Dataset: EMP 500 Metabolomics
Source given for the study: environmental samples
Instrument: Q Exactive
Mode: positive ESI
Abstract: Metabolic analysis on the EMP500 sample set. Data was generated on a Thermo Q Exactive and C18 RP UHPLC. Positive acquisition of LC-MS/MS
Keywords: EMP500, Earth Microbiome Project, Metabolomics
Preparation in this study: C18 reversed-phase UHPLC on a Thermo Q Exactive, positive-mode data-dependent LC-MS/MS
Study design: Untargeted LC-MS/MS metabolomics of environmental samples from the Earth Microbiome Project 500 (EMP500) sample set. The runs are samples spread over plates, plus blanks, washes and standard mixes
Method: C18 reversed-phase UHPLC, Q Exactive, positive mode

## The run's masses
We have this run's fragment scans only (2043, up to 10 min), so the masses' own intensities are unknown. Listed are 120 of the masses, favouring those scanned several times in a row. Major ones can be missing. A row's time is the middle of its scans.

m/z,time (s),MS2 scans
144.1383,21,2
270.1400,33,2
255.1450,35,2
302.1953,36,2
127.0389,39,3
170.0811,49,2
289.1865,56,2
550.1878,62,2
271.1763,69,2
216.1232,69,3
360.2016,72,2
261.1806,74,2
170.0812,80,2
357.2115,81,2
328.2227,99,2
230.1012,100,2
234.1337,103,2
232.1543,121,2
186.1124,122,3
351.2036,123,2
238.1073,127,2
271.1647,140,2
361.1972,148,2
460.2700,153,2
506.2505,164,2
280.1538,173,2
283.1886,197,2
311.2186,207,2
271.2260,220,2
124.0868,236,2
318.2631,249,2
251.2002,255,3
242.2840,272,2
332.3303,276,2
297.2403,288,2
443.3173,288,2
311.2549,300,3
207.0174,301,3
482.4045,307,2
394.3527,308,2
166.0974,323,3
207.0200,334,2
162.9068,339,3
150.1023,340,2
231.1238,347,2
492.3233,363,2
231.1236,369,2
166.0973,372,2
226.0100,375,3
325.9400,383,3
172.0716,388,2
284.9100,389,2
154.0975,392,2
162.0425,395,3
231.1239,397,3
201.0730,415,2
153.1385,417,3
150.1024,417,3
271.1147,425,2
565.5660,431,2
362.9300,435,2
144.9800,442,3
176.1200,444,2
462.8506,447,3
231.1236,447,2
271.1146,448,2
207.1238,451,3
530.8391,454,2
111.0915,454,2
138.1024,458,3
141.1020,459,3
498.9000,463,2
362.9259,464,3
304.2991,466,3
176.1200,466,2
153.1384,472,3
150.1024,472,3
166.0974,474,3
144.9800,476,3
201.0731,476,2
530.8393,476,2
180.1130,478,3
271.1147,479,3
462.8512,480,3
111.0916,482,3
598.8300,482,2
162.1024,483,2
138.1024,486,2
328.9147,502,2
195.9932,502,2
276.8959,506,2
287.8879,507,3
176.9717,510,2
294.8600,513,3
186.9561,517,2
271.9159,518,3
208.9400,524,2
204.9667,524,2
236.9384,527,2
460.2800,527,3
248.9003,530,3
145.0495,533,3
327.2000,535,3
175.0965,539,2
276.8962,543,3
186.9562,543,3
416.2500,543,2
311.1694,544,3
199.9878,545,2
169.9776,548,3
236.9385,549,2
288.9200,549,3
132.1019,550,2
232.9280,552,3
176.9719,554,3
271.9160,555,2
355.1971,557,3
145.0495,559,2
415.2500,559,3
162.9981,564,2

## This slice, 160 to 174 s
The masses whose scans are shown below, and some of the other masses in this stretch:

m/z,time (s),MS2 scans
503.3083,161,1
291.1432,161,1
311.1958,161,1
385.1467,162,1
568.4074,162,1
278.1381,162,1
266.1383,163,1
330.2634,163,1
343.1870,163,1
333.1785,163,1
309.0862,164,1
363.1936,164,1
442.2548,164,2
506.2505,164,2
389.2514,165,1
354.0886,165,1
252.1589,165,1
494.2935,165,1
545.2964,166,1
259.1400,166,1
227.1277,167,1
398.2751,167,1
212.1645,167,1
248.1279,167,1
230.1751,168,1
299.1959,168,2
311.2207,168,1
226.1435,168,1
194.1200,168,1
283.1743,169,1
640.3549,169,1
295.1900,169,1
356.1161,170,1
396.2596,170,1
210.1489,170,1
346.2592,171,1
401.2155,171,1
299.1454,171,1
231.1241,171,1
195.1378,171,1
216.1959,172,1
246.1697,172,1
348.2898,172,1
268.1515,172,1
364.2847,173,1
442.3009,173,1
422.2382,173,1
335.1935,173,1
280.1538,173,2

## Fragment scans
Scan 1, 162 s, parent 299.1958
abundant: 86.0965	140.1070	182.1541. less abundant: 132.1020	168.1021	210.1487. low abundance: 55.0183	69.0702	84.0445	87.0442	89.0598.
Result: Likely formula C15H26N2O4 ([M+H]+, ion C15H27N2O4+).
Peak assignments:
- 69.0702: C5H9+
- 84.0445: C4H6NO+
- 86.0965: C5H12N+
- 132.1020: C6H14NO2+
- 140.1070: C8H14NO+
- 168.1021: C9H14NO2+
- 182.1541: C11H20NO+
- 210.1487: C12H20NO2+

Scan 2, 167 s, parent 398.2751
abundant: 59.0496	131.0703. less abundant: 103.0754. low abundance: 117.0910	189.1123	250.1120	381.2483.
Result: Likely formula C18H36O8 ([M+NH4]+, ion C18H40NO8+).
Peak assignments:
- 59.0496: C3H7O+
- 103.0754: C5H11O2+
- 117.0910: C6H13O2+
- 131.0703: C6H11O3+
Ranked candidates for C18H36O8 [M+NH4]+:
- CC(O)COC(C)COC(C)COC(C)COC(C)COC(C)C(=O)O (in silico) 0.20
- CC(O)COC(C)COC(C)COC(C)C(=O)OC(C)COC(C)CO 0.03
- other 0.77

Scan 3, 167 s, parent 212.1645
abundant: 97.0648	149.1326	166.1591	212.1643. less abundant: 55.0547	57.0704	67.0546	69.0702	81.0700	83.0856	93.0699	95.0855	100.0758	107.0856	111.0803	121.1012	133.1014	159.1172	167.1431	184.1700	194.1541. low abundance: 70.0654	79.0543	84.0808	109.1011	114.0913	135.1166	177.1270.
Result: Level 3: related to the [M+H-H2O]+ ion of Dodecanedioic acid, O=C(O)CCCCCCCCCCC(=O)O, with +HN -O (-0.9840 Da). (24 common, 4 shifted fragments) That gives C12H22NO2+. The formula is firmer than the structure.
Peak assignments:
- 55.0547: C4H7+
- 57.0704: C4H9+
- 67.0546: C5H7+
- 69.0702: C5H9+
- 70.0654: C4H8N+
- 79.0543: C6H7+
- 81.0700: C6H9+
- 83.0856: C6H11+
- 84.0808: C5H10N+
- 93.0699: C7H9+
- 95.0855: C7H11+
- 97.0648: C6H9O+
- 107.0856: C8H11+
- 109.1011: C8H13+
- 111.0803: C7H11O+
- 114.0913: C6H12NO+
- 121.1012: C9H13+
- 133.1014: C10H13+
- 135.1166: C10H15+
- 149.1326: C11H17+
- 159.1172: C12H15+
- 166.1591: C11H20N+
- 167.1431: C11H19O+
- 212.1643: C12H22NO2+ precursor

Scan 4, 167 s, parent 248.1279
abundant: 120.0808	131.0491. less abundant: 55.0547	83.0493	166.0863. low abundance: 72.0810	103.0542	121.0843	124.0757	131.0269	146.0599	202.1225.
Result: Likely formula C14H17NO3 ([M+H]+, ion C14H18NO3+).
Peak assignments:
- 55.0547: C4H7+
- 83.0493: C5H7O+
- 103.0542: C8H7+
- 120.0808: C8H10N+
- 124.0757: C7H10NO+
- 131.0491: C9H7O+
- 166.0863: C9H12NO2+
- 202.1225: C13H16NO+
Ranked candidates for C14H17NO3 [M+H]+:
- 2-(pent-2-enoylamino)-3-phenylpropanoic acid, CCC=CC(=O)NC(Cc1ccccc1)C(=O)O (in silico) 0.09
- 2-(3-methylbut-2-enoylamino)-3-phenylpropanoic acid, CC(C)=CC(=O)NC(Cc1ccccc1)C(=O)O 0.05
- other 0.86

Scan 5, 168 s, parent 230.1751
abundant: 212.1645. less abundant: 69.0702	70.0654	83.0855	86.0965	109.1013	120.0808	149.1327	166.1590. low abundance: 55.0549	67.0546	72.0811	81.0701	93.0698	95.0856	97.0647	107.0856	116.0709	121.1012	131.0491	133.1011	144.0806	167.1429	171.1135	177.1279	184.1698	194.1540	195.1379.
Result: Likely formula C12H23NO3 ([M+H]+, ion C12H24NO3+).
Peak assignments:
- 55.0549: C4H7+
- 67.0546: C5H7+
- 69.0702: C5H9+
- 70.0654: C4H8N+
- 72.0811: C4H10N+
- 81.0701: C6H9+
- 83.0855: C6H11+
- 86.0965: C5H12N+
- 93.0698: C7H9+
- 95.0856: C7H11+
- 97.0647: C6H9O+
- 107.0856: C8H11+
- 109.1013: C8H13+
- 116.0709: C5H10NO2+
- 120.0808: C8H10N+
- 121.1012: C9H13+
- 133.1011: C10H13+
- 149.1327: C11H17+
- 166.1590: C11H20N+
- 167.1429: C11H19O+
- 177.1279: C12H17O+
- 184.1698: C11H22NO+
- 194.1540: C12H20NO+
- 195.1379: C12H19O2+
- 212.1645: C12H22NO2+
Ranked candidates for C12H23NO3 [M+H]+:
- 12-amino-12-oxododecanoic acid, NC(=O)CCCCCCCCCCC(=O)O (in silico) 0.21
- other 0.79

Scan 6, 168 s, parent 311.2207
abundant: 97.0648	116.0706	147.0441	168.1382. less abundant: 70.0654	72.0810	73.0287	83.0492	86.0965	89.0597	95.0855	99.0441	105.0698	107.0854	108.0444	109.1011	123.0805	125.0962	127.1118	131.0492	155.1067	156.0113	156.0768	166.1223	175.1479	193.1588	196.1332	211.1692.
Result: Low-mass fragments fit 155.1067 C9H15O2+, 127.1118 C8H15O+, 125.0962 C8H13O+, 123.0805 C8H11O+, 109.1011 C8H13+, 108.0444 C6H6NO+, 107.0854 C8H11+, 105.0698 C8H9+, 99.0441 C5H7O2+, 97.0648 C6H9O+, 95.0855 C7H11+, 89.0597 C4H9O2+, 86.0965 C5H12N+, 83.0492 C5H7O+, 73.0287 C3H5O2+, 72.0810 C4H10N+, 70.0654 C4H8N+. Often a marker: 89.0597 (polyethylene glycol unit); isomers are possible. No confident formula. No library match.

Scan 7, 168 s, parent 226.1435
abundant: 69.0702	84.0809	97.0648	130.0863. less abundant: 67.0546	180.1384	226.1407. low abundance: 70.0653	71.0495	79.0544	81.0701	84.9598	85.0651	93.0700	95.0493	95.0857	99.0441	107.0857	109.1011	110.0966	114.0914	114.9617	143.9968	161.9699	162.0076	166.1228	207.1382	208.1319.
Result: Likely formula C12H19NO3 ([M+H]+, ion C12H20NO3+).
Peak assignments:
- 67.0546: C5H7+
- 69.0702: C5H9+
- 70.0653: C4H8N+
- 71.0495: C4H7O+
- 81.0701: C6H9+
- 84.0809: C5H10N+
- 85.0651: C5H9O+
- 93.0700: C7H9+
- 95.0493: C6H7O+
- 95.0857: C7H11+
- 97.0648: C6H9O+
- 99.0441: C5H7O2+
- 107.0857: C8H11+
- 109.1011: C8H13+
- 110.0966: C7H12N+
- 114.0914: C6H12NO+
- 130.0863: C6H12NO2+
- 166.1228: C10H16NO+
- 180.1384: C11H18NO+

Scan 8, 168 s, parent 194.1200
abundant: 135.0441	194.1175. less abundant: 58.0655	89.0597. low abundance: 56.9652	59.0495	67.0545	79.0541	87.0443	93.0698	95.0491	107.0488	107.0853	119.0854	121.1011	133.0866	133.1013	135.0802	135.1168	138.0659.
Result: Likely formula C11H15NO2 ([M+H]+, ion C11H16NO2+).
Peak assignments:
- 58.0655: C3H8N+
- 67.0545: C5H7+
- 79.0541: C6H7+
- 87.0443: C4H7O2+
- 93.0698: C7H9+
- 95.0491: C6H7O+
- 107.0488: C7H7O+
- 107.0853: C8H11+
- 119.0854: C9H11+
- 121.1011: C9H13+
- 133.1013: C10H13+
- 135.0441: C8H7O2+
- 135.0802: C9H11O+
- 135.1168: C10H15+
- 194.1175: C11H16NO2+ precursor
Ranked candidates for C11H15NO2 [M+H]+:
- Butyl 4-aminobenzoate, CCCCOC(=O)c1ccc(N)cc1 0.20
- pentyl pyridine-4-carboxylate, CCCCCOC(=O)c1ccncc1 0.04
- other 0.76

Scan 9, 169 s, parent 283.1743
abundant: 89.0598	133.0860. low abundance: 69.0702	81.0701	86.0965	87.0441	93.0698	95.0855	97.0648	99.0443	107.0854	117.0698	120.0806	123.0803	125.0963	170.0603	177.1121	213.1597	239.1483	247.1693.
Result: Likely Hexaethylene glycol, OCCOCCOCCOCCOCCOCCO (C12H26O7, [M+H]+).
Peak assignments:
- 69.0702: C5H9+
- 81.0701: C6H9+
- 89.0598: C4H9O2+ (piece *CCOCCO)
- 93.0698: C7H9+
- 95.0855: C7H11+
- 97.0648: C6H9O+
- 99.0443: C5H7O2+
- 107.0854: C8H11+
- 117.0698: C9H9+
- 123.0803: C8H11O+
- 125.0963: C8H13O+
- 133.0860: C6H13O3+ (piece *CCOCCOCCO)
- 177.1121: C8H17O4+ (piece *CCOCCOCCOCCO)
Ranked candidates for C12H26O7 [M+H]+:
- Hexaethylene glycol, OCCOCCOCCOCCOCCOCCO 0.79
- other 0.21

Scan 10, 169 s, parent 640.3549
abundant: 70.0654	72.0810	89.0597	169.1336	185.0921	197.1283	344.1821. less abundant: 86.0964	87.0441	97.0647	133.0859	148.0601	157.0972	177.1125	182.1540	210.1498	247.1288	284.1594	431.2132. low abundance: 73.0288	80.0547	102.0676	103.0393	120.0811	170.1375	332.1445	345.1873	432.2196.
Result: Low-mass fragments fit 157.0972 C7H13N2O2+, 133.0859 C6H13O3+, 89.0597 C4H9O2+, 87.0441 C4H7O2+, 86.0964 C5H12N+, 73.0288 C3H5O2+, 72.0810 C4H10N+, 70.0654 C4H8N+. Often a marker: 133.0859 (polyethylene glycol unit), 89.0597 (polyethylene glycol unit), 86.0964 (leucine or isoleucine immonium); isomers are possible. Candidate ion formulas, none certain: C30H50N5O10+ 0.08. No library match.

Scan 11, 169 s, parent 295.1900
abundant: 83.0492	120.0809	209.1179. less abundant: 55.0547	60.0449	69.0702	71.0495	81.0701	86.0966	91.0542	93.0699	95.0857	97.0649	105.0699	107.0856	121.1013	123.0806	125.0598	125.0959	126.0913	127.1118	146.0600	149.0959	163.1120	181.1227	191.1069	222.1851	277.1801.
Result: Precursor loses H2O to 277.1801. Low-mass fragments fit 163.1120 C11H15O+, 127.1118 C8H15O+, 125.0598 C7H9O2+, 123.0806 C8H11O+, 121.1013 C9H13+, 120.0809 C8H10N+, 107.0856 C8H11+, 105.0699 C8H9+, 97.0649 C6H9O+, 95.0857 C7H11+, 93.0699 C7H9+, 91.0542 C7H7+, 86.0966 C5H12N+, 83.0492 C5H7O+, 81.0701 C6H9+, 71.0495 C4H7O+, 69.0702 C5H9+, 60.0449 C2H6NO+, 55.0547 C4H7+. Often a marker: 120.0809 (phenylalanine immonium); isomers are possible. No confident formula. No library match.

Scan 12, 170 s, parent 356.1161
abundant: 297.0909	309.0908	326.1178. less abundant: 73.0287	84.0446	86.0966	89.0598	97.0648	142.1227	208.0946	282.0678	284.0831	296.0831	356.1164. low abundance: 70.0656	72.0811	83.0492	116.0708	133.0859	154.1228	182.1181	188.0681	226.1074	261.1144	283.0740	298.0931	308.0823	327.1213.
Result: Low-mass fragments fit 154.1228 C9H16NO+, 142.1227 C8H16NO+, 133.0859 C6H13O3+, 116.0708 C5H10NO2+, 89.0598 C4H9O2+, 86.0966 C5H12N+, 84.0446 C4H6NO+, 83.0492 C5H7O+, 73.0287 C3H5O2+, 72.0811 C4H10N+, 70.0656 C4H8N+. Often a marker: 89.0598 (polyethylene glycol unit), 86.0966 (leucine or isoleucine immonium); isomers are possible. Candidate ion formulas, none certain: C18H19N3O3P+ 0.46. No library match.

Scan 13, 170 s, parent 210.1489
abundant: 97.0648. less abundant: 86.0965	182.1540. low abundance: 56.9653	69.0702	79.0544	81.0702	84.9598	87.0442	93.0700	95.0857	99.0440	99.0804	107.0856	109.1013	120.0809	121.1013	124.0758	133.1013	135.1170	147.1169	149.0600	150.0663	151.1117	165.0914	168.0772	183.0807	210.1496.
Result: Ion formula C12H20NO2+; adduct and structure open.
Peak assignments:
- 69.0702: C5H9+
- 79.0544: C6H7+
- 81.0702: C6H9+
- 86.0965: C5H12N+
- 87.0442: C4H7O2+
- 93.0700: C7H9+
- 97.0648: C6H9O+
- 99.0440: C5H7O2+
- 107.0856: C8H11+
- 109.1013: C8H13+
- 120.0809: C8H10N+
- 133.1013: C10H13+
- 151.1117: C10H15O+
- 165.0914: C10H13O2+
- 182.1540: C11H20NO+
- 210.1496: C12H20NO2+ precursor

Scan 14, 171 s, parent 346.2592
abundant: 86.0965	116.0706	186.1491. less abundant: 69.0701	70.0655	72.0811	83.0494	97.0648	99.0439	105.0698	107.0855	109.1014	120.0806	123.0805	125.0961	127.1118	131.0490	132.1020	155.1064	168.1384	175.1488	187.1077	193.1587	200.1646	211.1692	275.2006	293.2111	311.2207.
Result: Ion formula probably C18H36NO5+. A better scan would help confirm this.
Peak assignments:
- 69.0701: C5H9+
- 83.0494: C5H7O+
- 97.0648: C6H9O+
- 99.0439: C5H7O2+
- 105.0698: C8H9+
- 107.0855: C8H11+
- 109.1014: C8H13+
- 123.0805: C8H11O+
- 125.0961: C8H13O+
- 127.1118: C8H15O+
- 131.0490: C9H7O+
- 155.1064: C9H15O2+
- 168.1384: C10H18NO+
- 175.1488: C13H19+
- 186.1491: C10H20NO2+
- 200.1646: C11H22NO2+
- 211.1692: C13H23O2+
- 275.2006: C18H27O2+
- 293.2111: C18H29O3+
- 311.2207: C18H31O4+

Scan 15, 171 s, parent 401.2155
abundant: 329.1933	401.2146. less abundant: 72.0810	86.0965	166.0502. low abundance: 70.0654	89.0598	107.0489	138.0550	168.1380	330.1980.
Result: Low-mass fragments fit 138.0550 C7H8NO2+, 89.0598 C4H9O2+, 86.0965 C5H12N+, 72.0810 C4H10N+, 70.0654 C4H8N+. Often a marker: 86.0965 (leucine or isoleucine immonium); isomers are possible. No confident formula. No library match.

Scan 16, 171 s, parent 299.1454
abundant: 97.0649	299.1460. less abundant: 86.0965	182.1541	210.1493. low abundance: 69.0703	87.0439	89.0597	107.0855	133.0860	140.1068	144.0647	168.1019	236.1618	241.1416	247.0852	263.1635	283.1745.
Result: Low-mass fragments fit 97.0649 C6H9O+, 89.0597 C4H9O2+, 87.0439 C4H7O2+, 86.0965 C5H12N+, 69.0703 C5H9+. Often a marker: 86.0965 (leucine or isoleucine immonium); isomers are possible. No confident formula. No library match.

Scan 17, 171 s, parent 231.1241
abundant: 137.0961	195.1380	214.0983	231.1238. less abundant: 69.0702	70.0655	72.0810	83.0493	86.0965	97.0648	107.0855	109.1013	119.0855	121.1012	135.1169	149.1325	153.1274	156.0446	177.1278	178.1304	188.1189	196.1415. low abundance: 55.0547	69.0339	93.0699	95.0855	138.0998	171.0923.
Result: Precursor loses NH3 to 214.0983, HNCO to 188.1189. Low-mass fragments fit 153.1274 C10H17O+, 149.1325 C11H17+, 137.0961 C9H13O+, 135.1169 C10H15+, 121.1012 C9H13+, 109.1013 C8H13+, 107.0855 C8H11+, 97.0648 C6H9O+, 95.0855 C7H11+, 93.0699 C7H9+, 86.0965 C5H12N+, 83.0493 C5H7O+, 72.0810 C4H10N+, 70.0655 C4H8N+, 69.0702 C5H9+, 69.0339 C4H5O+, 55.0547 C4H7+. Often a marker: 86.0965 (leucine or isoleucine immonium), 70.0655 (proline immonium); isomers are possible. No confident formula. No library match.

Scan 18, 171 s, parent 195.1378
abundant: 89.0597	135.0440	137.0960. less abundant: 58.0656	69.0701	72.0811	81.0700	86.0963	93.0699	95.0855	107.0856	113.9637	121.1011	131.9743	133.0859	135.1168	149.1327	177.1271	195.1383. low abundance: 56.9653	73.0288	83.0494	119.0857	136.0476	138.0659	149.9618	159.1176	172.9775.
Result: Precursor loses H2O to 177.1271, CH2O2 to 149.1327, C2H4O2 to 135.1168. Low-mass fragments fit 149.1327 C11H17+, 138.0659 C6H8N3O+, 135.1168 C10H15+, 121.1011 C9H13+, 119.0857 C9H11+, 107.0856 C8H11+, 95.0855 C7H11+, 93.0699 C7H9+, 89.0597 C4H9O2+, 86.0963 C5H12N+, 83.0494 C5H7O+, 81.0700 C6H9+, 73.0288 C3H5O2+, 72.0811 C4H10N+, 69.0701 C5H9+, 58.0656 C3H8N+. Often a marker: 89.0597 (polyethylene glycol unit); isomers are possible. No confident formula. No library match.

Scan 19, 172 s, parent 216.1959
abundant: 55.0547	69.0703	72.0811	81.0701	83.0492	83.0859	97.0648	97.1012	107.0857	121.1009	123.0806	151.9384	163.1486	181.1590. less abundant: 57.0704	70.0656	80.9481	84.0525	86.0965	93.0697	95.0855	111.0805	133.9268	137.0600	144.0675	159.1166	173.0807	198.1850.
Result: Ion formula C12H26NO2+; adduct and structure open.
Peak assignments:
- 55.0547: C4H7+
- 57.0704: C4H9+
- 69.0703: C5H9+
- 81.0701: C6H9+
- 83.0492: C5H7O+
- 83.0859: C6H11+
- 93.0697: C7H9+
- 95.0855: C7H11+
- 97.0648: C6H9O+
- 97.1012: C7H13+
- 107.0857: C8H11+
- 111.0805: C7H11O+
- 121.1009: C9H13+
- 163.1486: C12H19+
- 181.1590: C12H21O+
- 198.1850: C12H24NO+

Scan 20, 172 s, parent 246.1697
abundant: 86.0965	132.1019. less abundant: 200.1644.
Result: Ion formula C12H24NO4+; adduct and structure open.
Peak assignments:
- 86.0965: C5H12N+
- 132.1019: C6H14NO2+
- 200.1644: C11H22NO2+

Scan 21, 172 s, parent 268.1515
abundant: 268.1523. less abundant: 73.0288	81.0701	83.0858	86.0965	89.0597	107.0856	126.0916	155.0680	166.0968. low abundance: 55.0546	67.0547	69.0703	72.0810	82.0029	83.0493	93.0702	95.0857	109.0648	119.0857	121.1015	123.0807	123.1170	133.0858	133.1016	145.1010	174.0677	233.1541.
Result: Ion formula probably C12H23NNaO4+. This ion alone may not settle the call.
Peak assignments:
- 55.0546: C4H7+
- 67.0547: C5H7+
- 69.0703: C5H9+
- 72.0810: C4H10N+
- 73.0288: C3H5O2+
- 81.0701: C6H9+
- 83.0493: C5H7O+
- 83.0858: C6H11+
- 86.0965: C5H12N+
- 89.0597: C4H9O2+
- 93.0702: C7H9+
- 95.0857: C7H11+
- 107.0856: C8H11+
- 109.0648: C7H9O+
- 119.0857: C9H11+
- 121.1015: C9H13+
- 123.0807: C8H11O+
- 123.1170: C9H15+
- 126.0916: C7H12NO+
- 133.0858: C6H13O3+
- 133.1016: C10H13+
- 145.1010: C11H13+
- 155.0680: C6H12NaO3+
- 268.1523: C12H23NNaO4+ precursor

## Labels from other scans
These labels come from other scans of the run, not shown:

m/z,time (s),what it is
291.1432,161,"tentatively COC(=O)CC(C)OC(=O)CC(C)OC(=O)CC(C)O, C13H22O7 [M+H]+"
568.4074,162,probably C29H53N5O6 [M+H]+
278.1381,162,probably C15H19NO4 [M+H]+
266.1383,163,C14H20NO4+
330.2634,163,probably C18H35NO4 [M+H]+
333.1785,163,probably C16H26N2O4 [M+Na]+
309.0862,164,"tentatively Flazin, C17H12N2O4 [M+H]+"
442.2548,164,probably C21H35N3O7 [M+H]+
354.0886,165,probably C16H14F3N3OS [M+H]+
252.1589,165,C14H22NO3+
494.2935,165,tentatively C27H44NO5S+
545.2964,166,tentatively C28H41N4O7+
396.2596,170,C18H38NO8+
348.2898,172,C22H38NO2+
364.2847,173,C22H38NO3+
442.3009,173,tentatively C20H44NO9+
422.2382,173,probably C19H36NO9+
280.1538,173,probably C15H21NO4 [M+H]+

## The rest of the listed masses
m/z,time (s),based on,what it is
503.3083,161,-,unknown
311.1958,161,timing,probably [M+H]+ of the molecule that gives 333.1785 (C16H26N2O4)
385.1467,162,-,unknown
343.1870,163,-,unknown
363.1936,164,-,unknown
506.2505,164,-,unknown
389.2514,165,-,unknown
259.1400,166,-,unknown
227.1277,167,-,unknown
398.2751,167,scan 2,probably C18H36O8 [M+NH4]+
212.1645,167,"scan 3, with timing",probably [M+H-H2O]+ of the molecule that gives 230.1751 (C12H23NO3)
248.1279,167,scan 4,probably C14H17NO3 [M+H]+
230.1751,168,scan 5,probably C12H23NO3 [M+H]+
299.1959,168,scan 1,probably C15H26N2O4 [M+H]+
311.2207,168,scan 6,unknown
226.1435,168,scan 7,probably C12H19NO3 [M+H]+
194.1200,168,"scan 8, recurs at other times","probably C11H15NO2 [M+H]+ (perhaps background, or a peak's tail)"
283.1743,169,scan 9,"likely Hexaethylene glycol, C12H26O7 [M+H]+, usually a lab contaminant"
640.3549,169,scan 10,unknown
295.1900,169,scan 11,unknown
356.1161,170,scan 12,unknown
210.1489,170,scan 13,C12H20NO2+
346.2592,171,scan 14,tentatively C18H36NO5+
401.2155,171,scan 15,unknown
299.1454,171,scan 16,unknown
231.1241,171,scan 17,unknown
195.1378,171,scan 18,unknown
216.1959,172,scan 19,C12H26NO2+
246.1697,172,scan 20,C12H24NO4+
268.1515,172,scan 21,tentatively C12H23NNaO4+
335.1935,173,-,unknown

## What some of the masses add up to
- At 163 s, 2 masses probably come from one molecule, C16H26N2O4: 333.1785 [M+Na]+ and 311.1958 [M+H]+.
- At 168 s, 2 masses probably come from one molecule, C12H23NO3: 230.1751 [M+H]+ and 212.1645 [M+H-H2O]+.